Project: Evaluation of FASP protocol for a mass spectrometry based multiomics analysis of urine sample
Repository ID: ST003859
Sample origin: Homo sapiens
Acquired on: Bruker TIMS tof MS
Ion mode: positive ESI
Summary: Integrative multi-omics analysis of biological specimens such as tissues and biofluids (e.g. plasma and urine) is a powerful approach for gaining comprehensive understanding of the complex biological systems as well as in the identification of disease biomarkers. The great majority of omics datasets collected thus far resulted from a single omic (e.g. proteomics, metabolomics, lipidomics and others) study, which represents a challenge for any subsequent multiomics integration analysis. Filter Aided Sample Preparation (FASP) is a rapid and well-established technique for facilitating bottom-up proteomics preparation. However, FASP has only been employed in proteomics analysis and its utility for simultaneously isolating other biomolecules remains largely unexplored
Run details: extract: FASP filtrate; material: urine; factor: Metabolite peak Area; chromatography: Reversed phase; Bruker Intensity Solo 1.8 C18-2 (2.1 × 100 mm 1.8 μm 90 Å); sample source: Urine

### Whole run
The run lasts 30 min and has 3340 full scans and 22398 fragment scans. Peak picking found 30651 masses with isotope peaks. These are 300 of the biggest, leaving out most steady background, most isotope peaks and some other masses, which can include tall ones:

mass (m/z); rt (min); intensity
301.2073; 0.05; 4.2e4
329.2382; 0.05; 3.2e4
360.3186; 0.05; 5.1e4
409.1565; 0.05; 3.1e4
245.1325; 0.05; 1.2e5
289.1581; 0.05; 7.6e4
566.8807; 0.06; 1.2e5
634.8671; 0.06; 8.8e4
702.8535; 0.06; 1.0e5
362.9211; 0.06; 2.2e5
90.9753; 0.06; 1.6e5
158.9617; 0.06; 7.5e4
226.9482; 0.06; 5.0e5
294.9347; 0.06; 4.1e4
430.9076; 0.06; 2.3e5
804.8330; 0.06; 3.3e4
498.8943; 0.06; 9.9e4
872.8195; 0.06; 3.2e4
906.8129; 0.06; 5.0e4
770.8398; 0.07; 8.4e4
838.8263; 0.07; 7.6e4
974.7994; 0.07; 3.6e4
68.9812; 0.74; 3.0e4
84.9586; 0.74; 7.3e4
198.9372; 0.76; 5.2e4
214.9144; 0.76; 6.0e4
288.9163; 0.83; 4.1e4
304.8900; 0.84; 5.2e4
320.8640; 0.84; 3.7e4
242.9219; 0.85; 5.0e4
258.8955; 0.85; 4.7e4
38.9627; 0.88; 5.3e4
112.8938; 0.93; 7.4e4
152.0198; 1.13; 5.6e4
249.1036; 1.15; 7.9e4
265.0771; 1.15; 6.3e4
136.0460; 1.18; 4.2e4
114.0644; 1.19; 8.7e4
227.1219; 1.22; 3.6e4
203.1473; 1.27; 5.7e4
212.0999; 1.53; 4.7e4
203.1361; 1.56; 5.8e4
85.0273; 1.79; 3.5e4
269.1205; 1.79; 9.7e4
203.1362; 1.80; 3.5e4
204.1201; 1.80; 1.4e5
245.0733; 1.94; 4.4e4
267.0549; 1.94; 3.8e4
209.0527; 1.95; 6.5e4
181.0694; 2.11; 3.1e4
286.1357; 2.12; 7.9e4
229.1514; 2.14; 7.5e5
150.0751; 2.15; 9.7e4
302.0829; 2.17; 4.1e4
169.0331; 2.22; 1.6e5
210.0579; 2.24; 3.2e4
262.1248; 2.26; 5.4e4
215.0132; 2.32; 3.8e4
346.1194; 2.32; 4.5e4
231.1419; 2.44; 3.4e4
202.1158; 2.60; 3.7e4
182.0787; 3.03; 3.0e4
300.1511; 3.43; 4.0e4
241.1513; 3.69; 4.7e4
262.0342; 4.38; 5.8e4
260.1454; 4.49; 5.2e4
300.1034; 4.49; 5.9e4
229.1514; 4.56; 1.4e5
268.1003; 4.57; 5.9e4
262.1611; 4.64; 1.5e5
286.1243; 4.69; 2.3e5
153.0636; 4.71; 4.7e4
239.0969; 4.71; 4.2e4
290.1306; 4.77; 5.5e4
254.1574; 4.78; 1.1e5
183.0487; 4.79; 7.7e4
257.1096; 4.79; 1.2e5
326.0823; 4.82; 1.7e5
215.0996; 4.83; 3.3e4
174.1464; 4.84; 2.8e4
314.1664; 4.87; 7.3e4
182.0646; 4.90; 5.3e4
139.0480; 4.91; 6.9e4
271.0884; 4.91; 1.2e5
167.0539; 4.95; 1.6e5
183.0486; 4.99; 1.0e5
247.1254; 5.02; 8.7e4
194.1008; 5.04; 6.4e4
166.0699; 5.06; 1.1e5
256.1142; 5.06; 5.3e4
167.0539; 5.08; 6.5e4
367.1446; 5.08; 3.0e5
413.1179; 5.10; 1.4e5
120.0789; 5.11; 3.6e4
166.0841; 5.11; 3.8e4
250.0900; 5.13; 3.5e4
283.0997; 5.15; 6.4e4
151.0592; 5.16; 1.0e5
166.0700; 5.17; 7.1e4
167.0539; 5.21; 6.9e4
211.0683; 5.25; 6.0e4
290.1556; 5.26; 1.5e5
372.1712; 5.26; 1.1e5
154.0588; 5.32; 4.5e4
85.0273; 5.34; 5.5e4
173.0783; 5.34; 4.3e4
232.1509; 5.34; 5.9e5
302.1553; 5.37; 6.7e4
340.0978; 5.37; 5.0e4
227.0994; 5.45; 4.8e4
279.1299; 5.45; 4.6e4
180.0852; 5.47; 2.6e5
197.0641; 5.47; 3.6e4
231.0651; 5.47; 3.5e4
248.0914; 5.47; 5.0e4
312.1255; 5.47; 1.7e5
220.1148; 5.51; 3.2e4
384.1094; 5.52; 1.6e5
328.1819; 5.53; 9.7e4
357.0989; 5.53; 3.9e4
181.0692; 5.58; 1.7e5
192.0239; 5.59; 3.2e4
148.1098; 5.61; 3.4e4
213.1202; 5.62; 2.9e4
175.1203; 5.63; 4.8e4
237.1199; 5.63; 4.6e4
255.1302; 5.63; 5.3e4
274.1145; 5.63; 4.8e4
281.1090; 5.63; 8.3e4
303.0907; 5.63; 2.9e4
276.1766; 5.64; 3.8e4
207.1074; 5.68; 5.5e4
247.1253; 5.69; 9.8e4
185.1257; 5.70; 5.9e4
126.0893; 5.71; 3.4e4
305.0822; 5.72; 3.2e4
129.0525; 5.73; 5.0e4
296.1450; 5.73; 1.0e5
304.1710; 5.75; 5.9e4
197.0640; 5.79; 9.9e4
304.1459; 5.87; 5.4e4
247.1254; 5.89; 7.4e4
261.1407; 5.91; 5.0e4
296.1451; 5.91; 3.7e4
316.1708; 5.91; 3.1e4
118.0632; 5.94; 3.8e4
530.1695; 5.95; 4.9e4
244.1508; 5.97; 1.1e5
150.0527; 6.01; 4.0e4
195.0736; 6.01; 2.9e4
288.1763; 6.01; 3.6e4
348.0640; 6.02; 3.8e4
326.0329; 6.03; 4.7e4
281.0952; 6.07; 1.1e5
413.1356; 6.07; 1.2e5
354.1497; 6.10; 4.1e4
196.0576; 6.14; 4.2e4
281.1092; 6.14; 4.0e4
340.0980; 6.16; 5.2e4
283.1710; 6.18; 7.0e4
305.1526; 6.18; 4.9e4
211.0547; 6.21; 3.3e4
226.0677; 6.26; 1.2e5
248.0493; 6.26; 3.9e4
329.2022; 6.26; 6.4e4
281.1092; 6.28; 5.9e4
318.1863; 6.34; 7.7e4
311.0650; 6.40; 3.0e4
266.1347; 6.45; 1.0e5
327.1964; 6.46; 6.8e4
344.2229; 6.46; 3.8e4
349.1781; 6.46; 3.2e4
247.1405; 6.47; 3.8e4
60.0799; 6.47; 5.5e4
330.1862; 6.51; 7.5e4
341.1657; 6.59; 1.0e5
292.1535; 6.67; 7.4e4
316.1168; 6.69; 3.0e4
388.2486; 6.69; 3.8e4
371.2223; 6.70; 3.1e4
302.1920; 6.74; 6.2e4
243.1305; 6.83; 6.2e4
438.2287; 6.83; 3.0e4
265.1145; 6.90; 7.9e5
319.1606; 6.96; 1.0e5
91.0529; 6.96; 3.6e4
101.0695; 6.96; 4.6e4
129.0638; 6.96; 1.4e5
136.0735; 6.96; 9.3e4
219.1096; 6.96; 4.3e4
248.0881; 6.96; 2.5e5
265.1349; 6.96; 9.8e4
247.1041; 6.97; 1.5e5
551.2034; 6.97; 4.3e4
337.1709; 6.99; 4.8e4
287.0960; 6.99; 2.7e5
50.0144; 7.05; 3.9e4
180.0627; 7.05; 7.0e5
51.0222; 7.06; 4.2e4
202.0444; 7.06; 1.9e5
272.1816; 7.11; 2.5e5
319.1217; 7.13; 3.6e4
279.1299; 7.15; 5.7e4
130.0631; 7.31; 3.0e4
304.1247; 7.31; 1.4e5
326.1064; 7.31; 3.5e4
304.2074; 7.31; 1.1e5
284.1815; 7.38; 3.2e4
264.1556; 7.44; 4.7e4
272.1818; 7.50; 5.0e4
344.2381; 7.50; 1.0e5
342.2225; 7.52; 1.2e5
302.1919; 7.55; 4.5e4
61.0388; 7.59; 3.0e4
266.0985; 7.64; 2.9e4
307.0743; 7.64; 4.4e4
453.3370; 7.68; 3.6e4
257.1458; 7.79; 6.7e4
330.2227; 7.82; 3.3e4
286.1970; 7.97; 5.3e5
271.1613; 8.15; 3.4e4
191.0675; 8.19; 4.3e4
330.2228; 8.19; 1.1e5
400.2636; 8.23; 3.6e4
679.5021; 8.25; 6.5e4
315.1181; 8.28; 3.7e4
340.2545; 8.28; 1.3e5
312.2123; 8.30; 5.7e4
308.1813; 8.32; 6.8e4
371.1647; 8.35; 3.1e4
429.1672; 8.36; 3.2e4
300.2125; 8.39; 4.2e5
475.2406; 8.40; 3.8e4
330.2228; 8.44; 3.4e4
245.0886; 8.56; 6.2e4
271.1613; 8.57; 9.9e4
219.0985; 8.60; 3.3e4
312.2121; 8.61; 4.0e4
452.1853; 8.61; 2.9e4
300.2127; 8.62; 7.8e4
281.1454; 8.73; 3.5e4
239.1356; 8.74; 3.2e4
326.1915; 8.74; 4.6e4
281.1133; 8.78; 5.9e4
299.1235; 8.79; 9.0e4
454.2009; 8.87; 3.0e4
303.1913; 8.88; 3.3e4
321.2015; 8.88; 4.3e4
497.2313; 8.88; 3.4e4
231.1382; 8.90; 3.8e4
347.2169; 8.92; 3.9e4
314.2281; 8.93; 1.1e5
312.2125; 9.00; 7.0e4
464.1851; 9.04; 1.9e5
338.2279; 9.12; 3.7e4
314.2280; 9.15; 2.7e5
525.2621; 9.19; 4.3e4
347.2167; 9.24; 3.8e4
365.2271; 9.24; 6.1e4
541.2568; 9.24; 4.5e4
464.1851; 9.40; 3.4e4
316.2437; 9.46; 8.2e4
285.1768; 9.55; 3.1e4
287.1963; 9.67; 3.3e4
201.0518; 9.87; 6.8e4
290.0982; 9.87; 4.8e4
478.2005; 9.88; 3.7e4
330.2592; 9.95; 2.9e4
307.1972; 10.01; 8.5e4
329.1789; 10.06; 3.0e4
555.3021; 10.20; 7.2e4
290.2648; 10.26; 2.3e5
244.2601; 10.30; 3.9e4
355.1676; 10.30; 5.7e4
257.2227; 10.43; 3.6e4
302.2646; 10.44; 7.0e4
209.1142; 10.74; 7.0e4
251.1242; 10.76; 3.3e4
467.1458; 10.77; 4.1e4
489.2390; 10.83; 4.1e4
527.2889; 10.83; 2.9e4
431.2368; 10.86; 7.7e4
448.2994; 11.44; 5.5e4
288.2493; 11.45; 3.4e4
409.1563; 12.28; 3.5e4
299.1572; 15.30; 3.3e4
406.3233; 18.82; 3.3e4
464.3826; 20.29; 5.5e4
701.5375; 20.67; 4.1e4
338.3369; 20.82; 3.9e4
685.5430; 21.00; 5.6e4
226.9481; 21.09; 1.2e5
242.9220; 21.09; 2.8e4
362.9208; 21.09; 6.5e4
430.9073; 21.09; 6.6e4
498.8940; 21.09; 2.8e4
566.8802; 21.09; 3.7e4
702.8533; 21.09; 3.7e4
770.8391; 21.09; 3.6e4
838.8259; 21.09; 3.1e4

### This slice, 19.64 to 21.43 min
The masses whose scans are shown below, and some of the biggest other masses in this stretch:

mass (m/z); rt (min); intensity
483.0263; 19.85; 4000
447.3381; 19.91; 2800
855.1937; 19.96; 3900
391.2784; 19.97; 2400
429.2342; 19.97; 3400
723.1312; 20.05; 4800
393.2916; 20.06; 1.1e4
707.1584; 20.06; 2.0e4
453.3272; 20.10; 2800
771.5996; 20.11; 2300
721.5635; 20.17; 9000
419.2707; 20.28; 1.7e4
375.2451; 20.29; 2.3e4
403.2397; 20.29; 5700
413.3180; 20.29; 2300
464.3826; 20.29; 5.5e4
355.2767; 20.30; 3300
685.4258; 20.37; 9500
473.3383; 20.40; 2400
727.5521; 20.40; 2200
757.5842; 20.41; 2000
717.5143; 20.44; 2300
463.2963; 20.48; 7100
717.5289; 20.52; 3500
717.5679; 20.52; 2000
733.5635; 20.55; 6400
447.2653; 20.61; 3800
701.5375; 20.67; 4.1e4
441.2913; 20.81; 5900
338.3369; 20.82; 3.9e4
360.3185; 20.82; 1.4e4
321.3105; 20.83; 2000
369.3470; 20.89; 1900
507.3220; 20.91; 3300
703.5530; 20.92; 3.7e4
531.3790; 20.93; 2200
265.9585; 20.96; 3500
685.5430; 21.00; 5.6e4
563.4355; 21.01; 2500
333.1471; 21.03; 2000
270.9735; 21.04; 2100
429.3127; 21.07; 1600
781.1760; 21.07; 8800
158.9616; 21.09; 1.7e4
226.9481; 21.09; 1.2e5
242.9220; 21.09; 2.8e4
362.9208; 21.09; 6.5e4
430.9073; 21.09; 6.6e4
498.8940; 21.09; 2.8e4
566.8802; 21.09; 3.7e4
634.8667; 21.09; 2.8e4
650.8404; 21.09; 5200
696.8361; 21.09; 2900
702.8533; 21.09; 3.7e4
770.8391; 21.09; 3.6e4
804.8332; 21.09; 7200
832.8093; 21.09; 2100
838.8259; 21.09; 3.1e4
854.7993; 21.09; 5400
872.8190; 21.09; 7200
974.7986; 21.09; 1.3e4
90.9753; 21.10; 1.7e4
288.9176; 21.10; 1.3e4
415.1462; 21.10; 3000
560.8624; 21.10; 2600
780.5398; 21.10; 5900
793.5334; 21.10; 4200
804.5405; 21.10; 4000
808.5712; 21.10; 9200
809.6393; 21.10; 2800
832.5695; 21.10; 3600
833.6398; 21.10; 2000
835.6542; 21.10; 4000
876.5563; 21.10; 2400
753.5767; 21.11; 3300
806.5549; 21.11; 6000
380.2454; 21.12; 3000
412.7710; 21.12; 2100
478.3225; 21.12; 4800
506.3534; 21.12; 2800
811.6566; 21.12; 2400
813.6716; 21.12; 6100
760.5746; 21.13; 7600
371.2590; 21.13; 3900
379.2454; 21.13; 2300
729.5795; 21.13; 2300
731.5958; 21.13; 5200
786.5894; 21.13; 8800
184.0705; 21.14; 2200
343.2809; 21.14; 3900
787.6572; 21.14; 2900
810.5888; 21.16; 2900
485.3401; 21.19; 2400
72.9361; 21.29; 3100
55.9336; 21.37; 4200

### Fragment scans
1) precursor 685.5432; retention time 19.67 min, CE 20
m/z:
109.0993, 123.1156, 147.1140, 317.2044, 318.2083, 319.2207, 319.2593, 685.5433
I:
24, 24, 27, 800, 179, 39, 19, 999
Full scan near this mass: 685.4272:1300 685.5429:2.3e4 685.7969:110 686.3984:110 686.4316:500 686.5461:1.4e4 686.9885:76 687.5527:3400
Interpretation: C45H74NaO3+; most likely C45H74O3 as [M+Na]+. No structure assigned. Likely class: Steroids and steroid derivatives.
Peak formulas, by exact mass:
317.2044 C18H30NaO3+
319.2207 C18H32NaO3+
685.5433 C45H74NaO3+ precursor

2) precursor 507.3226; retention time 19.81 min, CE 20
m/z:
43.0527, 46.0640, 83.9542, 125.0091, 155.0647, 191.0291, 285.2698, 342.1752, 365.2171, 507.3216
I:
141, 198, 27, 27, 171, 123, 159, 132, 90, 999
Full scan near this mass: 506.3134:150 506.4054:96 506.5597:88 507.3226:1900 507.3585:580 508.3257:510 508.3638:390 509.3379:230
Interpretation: Small ions: 46.0640 C2H8N+, 43.0527 C3H7+. No confident formula. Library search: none.

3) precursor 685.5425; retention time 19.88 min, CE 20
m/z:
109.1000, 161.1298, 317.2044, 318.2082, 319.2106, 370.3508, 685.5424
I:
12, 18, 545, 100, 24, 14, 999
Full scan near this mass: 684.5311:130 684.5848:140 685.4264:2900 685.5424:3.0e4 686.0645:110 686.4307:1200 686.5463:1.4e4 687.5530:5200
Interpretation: C45H74NaO3+; most likely C45H74O3 as [M+Na]+. No structure assigned.
Peak formulas, by exact mass:
317.2044 C18H30NaO3+
685.5424 C45H74NaO3+ precursor

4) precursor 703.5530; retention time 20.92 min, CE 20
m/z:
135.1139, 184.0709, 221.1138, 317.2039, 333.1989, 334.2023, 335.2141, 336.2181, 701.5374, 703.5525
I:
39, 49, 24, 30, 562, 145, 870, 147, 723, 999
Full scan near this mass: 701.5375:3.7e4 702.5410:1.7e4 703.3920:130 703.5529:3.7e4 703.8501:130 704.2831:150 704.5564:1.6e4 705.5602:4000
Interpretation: C45H76NaO4+; most likely C45H76O4 as [M+Na]+. No structure assigned. A better scan would help confirm this.
Peak formulas, by exact mass:
333.1989 C18H30NaO4+
335.2141 C18H32NaO4+
703.5525 C45H76NaO4+ precursor

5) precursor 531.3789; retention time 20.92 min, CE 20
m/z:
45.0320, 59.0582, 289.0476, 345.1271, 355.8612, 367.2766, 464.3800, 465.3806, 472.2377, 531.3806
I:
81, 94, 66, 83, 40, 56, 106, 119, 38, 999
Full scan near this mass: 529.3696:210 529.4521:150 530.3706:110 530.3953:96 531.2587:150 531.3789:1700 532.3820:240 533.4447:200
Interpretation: Small ions: 59.0582 C2H7N2+, 45.0320 C2H5O+. Ranked ion formulas (unconfirmed): C28H55N2O5S+, score 0.11. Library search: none.

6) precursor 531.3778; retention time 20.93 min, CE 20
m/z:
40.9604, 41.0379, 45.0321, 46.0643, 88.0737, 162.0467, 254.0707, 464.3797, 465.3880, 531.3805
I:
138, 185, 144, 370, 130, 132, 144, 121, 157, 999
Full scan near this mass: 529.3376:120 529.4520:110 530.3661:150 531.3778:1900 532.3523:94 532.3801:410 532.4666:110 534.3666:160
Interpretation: Small ions: 88.0737 C4H10NO+, 46.0643 C2H8N+, 45.0321 C2H5O+, 41.0379 C3H5+. Ranked ion formulas (unconfirmed): C28H55N2O5S+, score 0.08. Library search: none.

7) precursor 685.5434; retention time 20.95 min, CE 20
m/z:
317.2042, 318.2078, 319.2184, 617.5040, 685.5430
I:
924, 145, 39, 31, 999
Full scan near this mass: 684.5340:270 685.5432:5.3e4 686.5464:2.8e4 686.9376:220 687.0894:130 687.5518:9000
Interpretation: C45H74NaO3+; most likely C45H74O3 as [M+Na]+. No structure assigned. Likely class: Steroids and steroid derivatives.
Peak formulas, by exact mass:
317.2042 C18H30NaO3+
685.5430 C45H74NaO3+ precursor

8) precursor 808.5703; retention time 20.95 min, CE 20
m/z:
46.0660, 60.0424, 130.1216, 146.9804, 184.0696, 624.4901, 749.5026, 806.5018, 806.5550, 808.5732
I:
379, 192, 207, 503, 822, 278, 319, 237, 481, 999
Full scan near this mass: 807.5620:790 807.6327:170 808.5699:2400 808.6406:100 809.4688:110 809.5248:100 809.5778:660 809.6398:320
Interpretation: Tentative composition C44H84NNaO8P+. This ion alone may not settle the call.
Peak formulas, by exact mass:
46.0660 C2H8N+
60.0424 C2H6NO+
130.1216 C7H16NO+
146.9804 C2H5NaO4P+
749.5026 C41H75NaO8P+ loss of C3H9N
808.5732 C44H84NNaO8P+ precursor

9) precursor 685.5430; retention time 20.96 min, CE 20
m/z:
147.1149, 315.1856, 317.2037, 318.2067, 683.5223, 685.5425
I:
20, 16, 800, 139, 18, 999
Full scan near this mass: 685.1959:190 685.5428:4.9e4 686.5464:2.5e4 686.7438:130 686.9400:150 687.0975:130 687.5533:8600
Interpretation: C45H74NaO3+; most likely C45H74O3 as [M+Na]+. No structure assigned.
Peak formulas, by exact mass:
317.2037 C18H30NaO3+
685.5425 C45H74NaO3+ precursor

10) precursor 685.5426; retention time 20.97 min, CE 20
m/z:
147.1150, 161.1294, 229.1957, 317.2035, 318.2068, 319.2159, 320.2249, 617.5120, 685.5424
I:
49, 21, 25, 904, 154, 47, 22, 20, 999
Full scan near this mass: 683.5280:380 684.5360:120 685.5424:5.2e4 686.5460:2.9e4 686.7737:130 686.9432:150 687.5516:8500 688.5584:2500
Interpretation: C45H74NaO3+; most likely C45H74O3 as [M+Na]+. No structure assigned. Likely class: Steroids and steroid derivatives.
Peak formulas, by exact mass:
317.2035 C18H30NaO3+
685.5424 C45H74NaO3+ precursor

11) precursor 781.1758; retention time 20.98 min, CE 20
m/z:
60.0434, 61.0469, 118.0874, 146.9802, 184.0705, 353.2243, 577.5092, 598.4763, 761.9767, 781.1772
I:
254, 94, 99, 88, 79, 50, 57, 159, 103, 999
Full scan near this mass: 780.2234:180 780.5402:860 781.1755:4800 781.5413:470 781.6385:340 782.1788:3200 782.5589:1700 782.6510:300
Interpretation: Small ions: 118.0874 C5H12NO2+, 60.0434 C2H6NO+. No confident formula. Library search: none.

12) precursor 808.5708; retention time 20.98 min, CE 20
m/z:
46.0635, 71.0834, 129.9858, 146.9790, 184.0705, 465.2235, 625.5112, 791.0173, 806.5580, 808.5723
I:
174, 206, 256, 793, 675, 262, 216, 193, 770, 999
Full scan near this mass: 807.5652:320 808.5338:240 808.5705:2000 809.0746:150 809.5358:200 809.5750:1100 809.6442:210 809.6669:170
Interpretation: Tentative composition C44H84NNaO8P+. This ion alone may not settle the call.
Peak formulas, by exact mass:
46.0635 C2H8N+
71.0834 C5H11+
808.5723 C44H84NNaO8P+ precursor

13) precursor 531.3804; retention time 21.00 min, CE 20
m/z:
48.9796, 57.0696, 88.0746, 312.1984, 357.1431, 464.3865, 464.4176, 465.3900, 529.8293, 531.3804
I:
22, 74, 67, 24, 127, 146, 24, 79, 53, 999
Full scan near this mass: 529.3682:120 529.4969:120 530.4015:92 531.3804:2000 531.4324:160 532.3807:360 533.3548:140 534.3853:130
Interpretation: Small ions: 88.0746 C4H10NO+, 57.0696 C4H9+. No confident formula. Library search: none.

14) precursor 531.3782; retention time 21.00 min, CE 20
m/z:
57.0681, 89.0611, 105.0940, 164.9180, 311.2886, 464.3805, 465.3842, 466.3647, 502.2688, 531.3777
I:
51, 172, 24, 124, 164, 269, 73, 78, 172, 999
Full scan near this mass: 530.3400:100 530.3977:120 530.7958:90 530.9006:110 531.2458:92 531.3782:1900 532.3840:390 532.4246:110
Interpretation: Small ions: 89.0611 C4H9O2+, 57.0681 C4H9+. Possible markers: 89.0611 (polyethylene glycol unit). No confident formula. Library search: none.

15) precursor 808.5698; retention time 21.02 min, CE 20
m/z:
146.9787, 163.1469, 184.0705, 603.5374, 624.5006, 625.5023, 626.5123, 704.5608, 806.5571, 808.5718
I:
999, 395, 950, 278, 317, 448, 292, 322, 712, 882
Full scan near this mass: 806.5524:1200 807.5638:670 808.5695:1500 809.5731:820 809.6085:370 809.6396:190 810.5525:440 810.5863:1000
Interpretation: No confident formula. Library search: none.

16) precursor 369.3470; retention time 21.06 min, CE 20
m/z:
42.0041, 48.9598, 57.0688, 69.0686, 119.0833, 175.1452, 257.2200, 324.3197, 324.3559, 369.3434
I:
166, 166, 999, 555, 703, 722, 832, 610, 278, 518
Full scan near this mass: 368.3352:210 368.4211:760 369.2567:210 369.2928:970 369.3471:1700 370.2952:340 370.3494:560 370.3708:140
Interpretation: Small ions: 69.0686 C5H9+, 57.0688 C4H9+. Ranked ion formulas (unconfirmed): C22H45N2O2+, score 0.48. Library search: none.

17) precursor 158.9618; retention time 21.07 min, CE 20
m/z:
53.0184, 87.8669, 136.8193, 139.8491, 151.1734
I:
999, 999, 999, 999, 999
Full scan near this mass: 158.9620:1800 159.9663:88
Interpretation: Reads as salt cluster ion.

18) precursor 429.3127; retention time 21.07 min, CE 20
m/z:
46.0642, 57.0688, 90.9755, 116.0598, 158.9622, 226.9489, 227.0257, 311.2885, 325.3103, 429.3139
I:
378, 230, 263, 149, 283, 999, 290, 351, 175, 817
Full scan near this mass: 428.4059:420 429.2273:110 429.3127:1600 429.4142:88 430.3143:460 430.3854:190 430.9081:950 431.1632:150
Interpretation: Small ions: 57.0688 C4H9+, 46.0642 C2H8N+. No confident formula. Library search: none.

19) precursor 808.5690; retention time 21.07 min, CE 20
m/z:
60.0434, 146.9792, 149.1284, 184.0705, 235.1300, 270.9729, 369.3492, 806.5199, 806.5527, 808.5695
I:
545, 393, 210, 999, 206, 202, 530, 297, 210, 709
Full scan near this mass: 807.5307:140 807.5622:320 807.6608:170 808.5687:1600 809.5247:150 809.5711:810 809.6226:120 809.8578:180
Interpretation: Tentative composition C44H84NNaO8P+. This ion alone may not settle the call.
Peak formulas, by exact mass:
60.0434 C2H6NO+
808.5695 C44H84NNaO8P+ precursor

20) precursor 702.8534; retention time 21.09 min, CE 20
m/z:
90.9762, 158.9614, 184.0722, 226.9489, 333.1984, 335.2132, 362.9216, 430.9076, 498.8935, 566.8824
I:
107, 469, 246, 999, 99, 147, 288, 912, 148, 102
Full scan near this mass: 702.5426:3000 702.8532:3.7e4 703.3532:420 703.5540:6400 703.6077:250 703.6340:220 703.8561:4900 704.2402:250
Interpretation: Probably not a sample metabolite as such: salt cluster ion, C10H6O16F6Na9+.

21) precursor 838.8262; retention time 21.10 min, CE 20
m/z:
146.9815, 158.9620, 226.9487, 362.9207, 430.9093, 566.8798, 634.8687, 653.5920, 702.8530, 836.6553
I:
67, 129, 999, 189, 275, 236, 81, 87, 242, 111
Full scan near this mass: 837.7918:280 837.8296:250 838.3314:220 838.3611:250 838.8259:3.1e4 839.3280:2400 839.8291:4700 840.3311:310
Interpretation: Probably not a sample metabolite as such: salt cluster ion, C12H8O20F6Na11+.

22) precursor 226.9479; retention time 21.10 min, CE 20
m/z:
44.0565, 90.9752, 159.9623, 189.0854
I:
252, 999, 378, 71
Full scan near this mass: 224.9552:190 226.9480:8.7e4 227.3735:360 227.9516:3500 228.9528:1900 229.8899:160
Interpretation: Reads as inorganic or metal-containing ion.

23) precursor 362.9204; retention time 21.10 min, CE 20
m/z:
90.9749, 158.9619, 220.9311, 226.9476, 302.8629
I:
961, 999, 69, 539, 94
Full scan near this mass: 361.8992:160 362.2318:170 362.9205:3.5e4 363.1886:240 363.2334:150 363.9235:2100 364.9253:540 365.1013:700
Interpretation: Reads as inorganic or metal-containing ion.

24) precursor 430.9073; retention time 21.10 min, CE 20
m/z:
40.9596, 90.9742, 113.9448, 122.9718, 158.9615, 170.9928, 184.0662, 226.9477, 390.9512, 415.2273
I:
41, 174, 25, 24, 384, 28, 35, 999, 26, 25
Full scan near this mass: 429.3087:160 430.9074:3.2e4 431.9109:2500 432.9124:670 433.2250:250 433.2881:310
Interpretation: Reads as inorganic or metal-containing ion.

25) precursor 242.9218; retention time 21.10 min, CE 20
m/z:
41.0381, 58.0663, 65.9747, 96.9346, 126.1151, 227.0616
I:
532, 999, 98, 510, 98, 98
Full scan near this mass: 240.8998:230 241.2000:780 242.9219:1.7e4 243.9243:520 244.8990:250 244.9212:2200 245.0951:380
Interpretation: Small ions: 41.0381 C3H5+. No confident formula. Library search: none.

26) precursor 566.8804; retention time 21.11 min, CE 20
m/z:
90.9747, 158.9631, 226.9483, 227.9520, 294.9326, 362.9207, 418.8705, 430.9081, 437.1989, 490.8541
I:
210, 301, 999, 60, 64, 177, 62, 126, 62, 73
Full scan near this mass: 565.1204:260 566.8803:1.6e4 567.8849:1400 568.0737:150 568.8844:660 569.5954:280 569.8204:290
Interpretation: Reads as inorganic or metal-containing ion.

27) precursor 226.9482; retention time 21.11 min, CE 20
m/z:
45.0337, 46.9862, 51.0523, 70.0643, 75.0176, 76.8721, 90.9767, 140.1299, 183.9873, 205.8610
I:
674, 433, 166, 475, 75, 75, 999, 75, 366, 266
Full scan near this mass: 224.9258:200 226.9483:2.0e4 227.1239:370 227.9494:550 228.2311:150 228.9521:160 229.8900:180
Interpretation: No confident formula. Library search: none.

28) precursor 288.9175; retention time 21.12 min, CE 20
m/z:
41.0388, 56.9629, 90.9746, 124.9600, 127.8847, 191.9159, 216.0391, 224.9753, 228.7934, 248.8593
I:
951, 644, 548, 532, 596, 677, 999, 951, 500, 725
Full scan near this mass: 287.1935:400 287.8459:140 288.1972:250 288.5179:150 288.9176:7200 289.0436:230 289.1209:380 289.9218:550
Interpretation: Reads as inorganic or metal-containing ion.

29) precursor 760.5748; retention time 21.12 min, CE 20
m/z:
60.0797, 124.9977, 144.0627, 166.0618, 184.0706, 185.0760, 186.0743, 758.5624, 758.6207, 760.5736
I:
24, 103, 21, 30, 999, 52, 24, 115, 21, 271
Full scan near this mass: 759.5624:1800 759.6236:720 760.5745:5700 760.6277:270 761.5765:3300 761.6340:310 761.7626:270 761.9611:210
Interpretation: C42H83NO8P+; most likely C42H82NO8P as [M+H]+. No structure assigned. A better scan would help confirm this.
Peak formulas, by exact mass:
124.9977 C2H6O4P+
184.0706 C5H15NO4P+
760.5736 C42H83NO8P+ precursor

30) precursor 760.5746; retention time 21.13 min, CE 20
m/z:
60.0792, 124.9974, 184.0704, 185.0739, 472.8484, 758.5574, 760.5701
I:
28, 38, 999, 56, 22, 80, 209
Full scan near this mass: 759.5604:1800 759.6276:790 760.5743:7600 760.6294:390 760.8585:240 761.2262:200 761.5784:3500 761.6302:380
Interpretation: C42H83NO8P+; most likely C42H82NO8P as [M+H]+. No structure assigned. A better scan would help confirm this.
Peak formulas, by exact mass:
184.0704 C5H15NO4P+

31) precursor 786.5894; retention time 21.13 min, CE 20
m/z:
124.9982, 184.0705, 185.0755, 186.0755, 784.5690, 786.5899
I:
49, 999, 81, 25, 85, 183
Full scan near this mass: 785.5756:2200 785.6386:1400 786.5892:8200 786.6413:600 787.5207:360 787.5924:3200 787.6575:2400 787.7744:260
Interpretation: Ion formula C44H85NO8P+; adduct and structure open. Likely class: Glycerophospholipids. A better scan would help confirm this.
Peak formulas, by exact mass:
124.9982 C2H6O4P+
184.0705 C5H15NO4P+
786.5899 C44H85NO8P+ precursor

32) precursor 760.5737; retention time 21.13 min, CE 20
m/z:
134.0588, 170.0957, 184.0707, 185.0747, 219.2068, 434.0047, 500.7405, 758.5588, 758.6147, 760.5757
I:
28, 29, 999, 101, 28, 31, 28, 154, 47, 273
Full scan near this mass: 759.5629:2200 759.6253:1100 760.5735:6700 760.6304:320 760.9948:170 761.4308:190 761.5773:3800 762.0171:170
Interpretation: C42H83NO8P+; most likely C42H82NO8P as [M+H]+. No structure assigned. A better scan would help confirm this.
Peak formulas, by exact mass:
184.0707 C5H15NO4P+
760.5757 C42H83NO8P+ precursor

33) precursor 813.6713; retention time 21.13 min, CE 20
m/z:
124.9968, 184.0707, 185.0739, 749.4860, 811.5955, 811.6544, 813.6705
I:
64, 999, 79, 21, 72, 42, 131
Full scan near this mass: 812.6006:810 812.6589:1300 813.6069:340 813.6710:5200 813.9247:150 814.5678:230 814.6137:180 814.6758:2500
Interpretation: Likely the lipid SM 42:2;O2 (C47H93N2O6P, [M+H]+).
Peak formulas, by exact mass:
124.9968 C4HN2O3+
184.0707 C5H15NO4P+
813.6705 C47H94N2O6P+ precursor

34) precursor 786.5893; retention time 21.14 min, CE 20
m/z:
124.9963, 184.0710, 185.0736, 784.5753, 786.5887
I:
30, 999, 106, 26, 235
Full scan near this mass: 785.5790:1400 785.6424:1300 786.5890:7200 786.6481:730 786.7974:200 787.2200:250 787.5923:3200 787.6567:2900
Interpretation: Ion formula C44H85NO8P+; adduct and structure open. Likely class: Glycerophospholipids.
Peak formulas, by exact mass:
184.0710 C5H15NO4P+
786.5887 C44H85NO8P+ precursor

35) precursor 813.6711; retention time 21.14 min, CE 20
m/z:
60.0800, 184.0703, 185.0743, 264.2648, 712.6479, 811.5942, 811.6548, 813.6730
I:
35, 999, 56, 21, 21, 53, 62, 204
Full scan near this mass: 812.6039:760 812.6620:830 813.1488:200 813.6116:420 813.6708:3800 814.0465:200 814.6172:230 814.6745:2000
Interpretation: Likely the lipid SM 42:2;O2 (C47H93N2O6P, [M+H]+).
Peak formulas, by exact mass:
184.0703 C5H15NO4P+
813.6730 C47H94N2O6P+ precursor

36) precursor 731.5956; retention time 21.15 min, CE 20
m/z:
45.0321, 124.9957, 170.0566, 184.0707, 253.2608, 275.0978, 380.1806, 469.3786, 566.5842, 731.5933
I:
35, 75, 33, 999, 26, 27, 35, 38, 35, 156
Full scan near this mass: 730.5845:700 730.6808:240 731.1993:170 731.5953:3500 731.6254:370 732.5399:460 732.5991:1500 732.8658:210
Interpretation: Ion formula C41H84N2O6P+; adduct and structure open. A better scan would help confirm this.
Peak formulas, by exact mass:
124.9957 C4HN2O3+
184.0707 C5H15NO4P+

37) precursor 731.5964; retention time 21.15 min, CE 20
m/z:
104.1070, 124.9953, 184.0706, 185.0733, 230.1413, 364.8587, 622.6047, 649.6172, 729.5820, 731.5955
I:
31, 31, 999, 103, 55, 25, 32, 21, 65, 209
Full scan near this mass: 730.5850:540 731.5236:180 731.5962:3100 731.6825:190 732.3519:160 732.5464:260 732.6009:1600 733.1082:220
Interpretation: Tentative composition C41H84N2O6P+. A better scan would help confirm this.
Peak formulas, by exact mass:
184.0706 C5H15NO4P+
731.5955 C41H84N2O6P+ precursor

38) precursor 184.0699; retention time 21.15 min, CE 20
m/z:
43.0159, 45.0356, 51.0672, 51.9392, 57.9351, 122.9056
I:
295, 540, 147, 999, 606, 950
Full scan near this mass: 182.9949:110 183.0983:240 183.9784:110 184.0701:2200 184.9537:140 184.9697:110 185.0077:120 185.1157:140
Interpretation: Tentative composition C5H15NO4P+. May be an in-source fragment. Much of the strong signal is not assigned to this ion.

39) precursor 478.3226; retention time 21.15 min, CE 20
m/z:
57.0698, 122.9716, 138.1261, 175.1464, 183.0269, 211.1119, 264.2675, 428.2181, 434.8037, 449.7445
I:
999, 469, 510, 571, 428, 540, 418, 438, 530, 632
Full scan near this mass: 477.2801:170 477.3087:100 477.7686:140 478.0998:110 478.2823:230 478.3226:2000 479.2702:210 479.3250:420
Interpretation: Small ions: 57.0698 C4H9+. No confident formula. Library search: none.

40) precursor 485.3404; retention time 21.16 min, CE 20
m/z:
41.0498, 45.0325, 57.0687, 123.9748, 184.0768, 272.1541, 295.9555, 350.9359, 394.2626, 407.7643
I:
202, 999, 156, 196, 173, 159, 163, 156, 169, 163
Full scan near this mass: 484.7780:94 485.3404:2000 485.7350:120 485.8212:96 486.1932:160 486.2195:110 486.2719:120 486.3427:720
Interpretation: Small ions: 57.0687 C4H9+, 45.0325 C2H5O+. No confident formula. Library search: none.

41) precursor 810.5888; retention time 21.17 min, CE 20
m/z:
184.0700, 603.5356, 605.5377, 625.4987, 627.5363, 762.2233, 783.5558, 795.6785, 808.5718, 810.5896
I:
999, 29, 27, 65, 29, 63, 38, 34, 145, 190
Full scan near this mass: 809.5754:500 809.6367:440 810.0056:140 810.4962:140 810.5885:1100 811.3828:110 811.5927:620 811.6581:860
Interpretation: Ion formula C46H85NO8P+; adduct and structure open.

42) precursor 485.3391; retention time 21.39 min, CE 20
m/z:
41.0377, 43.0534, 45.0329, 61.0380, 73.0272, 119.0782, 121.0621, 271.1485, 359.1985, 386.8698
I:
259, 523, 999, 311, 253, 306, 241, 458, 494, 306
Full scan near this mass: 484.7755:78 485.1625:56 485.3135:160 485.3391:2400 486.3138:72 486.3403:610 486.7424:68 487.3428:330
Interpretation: Small ions: 73.0272 C3H5O2+, 45.0329 C2H5O+, 43.0534 C3H7+, 41.0377 C3H5+. No confident formula. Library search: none.

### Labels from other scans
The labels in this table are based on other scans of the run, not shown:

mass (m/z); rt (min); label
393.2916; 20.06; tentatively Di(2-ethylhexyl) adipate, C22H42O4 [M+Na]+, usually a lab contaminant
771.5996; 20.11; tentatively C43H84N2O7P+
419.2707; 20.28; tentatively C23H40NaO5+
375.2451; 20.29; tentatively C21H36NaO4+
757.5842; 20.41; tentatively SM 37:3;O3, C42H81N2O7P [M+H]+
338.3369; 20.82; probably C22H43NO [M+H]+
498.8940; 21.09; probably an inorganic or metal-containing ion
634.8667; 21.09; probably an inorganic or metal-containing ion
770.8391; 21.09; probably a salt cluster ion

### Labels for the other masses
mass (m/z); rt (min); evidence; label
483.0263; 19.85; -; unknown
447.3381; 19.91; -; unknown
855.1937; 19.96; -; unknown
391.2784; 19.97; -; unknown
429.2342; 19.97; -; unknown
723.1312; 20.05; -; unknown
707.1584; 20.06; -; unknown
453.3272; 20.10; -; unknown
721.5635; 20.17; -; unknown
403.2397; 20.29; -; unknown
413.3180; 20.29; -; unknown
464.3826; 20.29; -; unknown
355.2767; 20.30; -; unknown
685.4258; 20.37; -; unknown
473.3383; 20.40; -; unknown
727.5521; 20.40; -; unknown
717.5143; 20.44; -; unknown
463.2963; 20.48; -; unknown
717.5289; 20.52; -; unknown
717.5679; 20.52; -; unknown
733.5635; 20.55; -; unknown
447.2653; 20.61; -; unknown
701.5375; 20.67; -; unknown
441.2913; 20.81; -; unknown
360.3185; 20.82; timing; probably [M+Na]+ of the molecule that gives 338.3369 (C22H43NO)
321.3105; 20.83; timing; probably [M+H-NH3]+ of the molecule that gives 338.3369 (C22H43NO)
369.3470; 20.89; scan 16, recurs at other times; unknown (perhaps background, or a peak's tail)
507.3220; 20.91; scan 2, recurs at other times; unknown (perhaps background, or a peak's tail)
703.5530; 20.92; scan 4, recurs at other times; probably C45H76O4 [M+Na]+ (perhaps background, or a peak's tail)
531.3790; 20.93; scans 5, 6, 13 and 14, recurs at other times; unknown (perhaps background, or a peak's tail)
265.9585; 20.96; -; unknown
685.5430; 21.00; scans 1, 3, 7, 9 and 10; probably C45H74O3 [M+Na]+
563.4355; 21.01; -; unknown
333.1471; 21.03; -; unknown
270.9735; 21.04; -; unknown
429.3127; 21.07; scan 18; unknown
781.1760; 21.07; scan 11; unknown
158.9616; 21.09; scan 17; probably a salt cluster ion
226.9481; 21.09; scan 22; probably an inorganic or metal-containing ion
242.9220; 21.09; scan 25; unknown
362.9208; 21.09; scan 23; probably an inorganic or metal-containing ion
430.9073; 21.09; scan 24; probably an inorganic or metal-containing ion
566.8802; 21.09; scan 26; probably an inorganic or metal-containing ion
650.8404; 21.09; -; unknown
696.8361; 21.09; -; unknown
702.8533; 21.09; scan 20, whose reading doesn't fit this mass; unknown
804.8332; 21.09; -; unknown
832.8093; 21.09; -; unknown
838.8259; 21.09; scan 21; probably a salt cluster ion
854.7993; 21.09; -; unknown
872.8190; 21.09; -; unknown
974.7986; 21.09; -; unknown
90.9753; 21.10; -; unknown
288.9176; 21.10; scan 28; probably an inorganic or metal-containing ion
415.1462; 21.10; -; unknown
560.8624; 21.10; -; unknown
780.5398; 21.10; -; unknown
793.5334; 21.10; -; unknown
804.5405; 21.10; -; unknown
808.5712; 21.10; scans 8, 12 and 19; tentatively C44H84NNaO8P+
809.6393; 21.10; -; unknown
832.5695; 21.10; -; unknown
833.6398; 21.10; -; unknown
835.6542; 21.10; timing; probably [M+Na]+ of the molecule that gives 813.6716 (likely SM 42:2;O2)
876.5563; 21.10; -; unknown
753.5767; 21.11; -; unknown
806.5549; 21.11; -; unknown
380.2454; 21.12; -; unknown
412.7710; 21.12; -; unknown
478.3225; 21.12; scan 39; unknown
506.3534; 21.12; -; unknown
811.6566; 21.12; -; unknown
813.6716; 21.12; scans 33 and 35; likely SM 42:2;O2, C47H93N2O6P [M+H]+
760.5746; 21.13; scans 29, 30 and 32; probably C42H82NO8P [M+H]+
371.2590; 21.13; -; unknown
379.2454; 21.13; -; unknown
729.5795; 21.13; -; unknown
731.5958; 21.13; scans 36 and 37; probably C41H84N2O6P+
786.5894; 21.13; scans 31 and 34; probably C44H85NO8P+
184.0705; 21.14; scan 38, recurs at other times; tentatively C5H15NO4P+ (the spectrum may be mixed) (perhaps background, or a peak's tail)
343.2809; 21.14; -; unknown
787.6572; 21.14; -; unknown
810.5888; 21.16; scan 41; C46H85NO8P+
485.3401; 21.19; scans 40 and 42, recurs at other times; unknown (perhaps background, or a peak's tail)
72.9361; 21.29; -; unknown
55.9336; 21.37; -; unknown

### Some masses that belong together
- At 20.82 min, 3 masses probably come from one molecule, C22H43NO: 338.3369 [M+H]+, 360.3185 [M+Na]+ and 321.3105 [M+H-NH3]+.
- At 21.12 min, 2 masses probably come from one molecule, likely SM 42:2;O2 (C47H93N2O6P): 813.6716 [M+H]+ and 835.6542 [M+Na]+.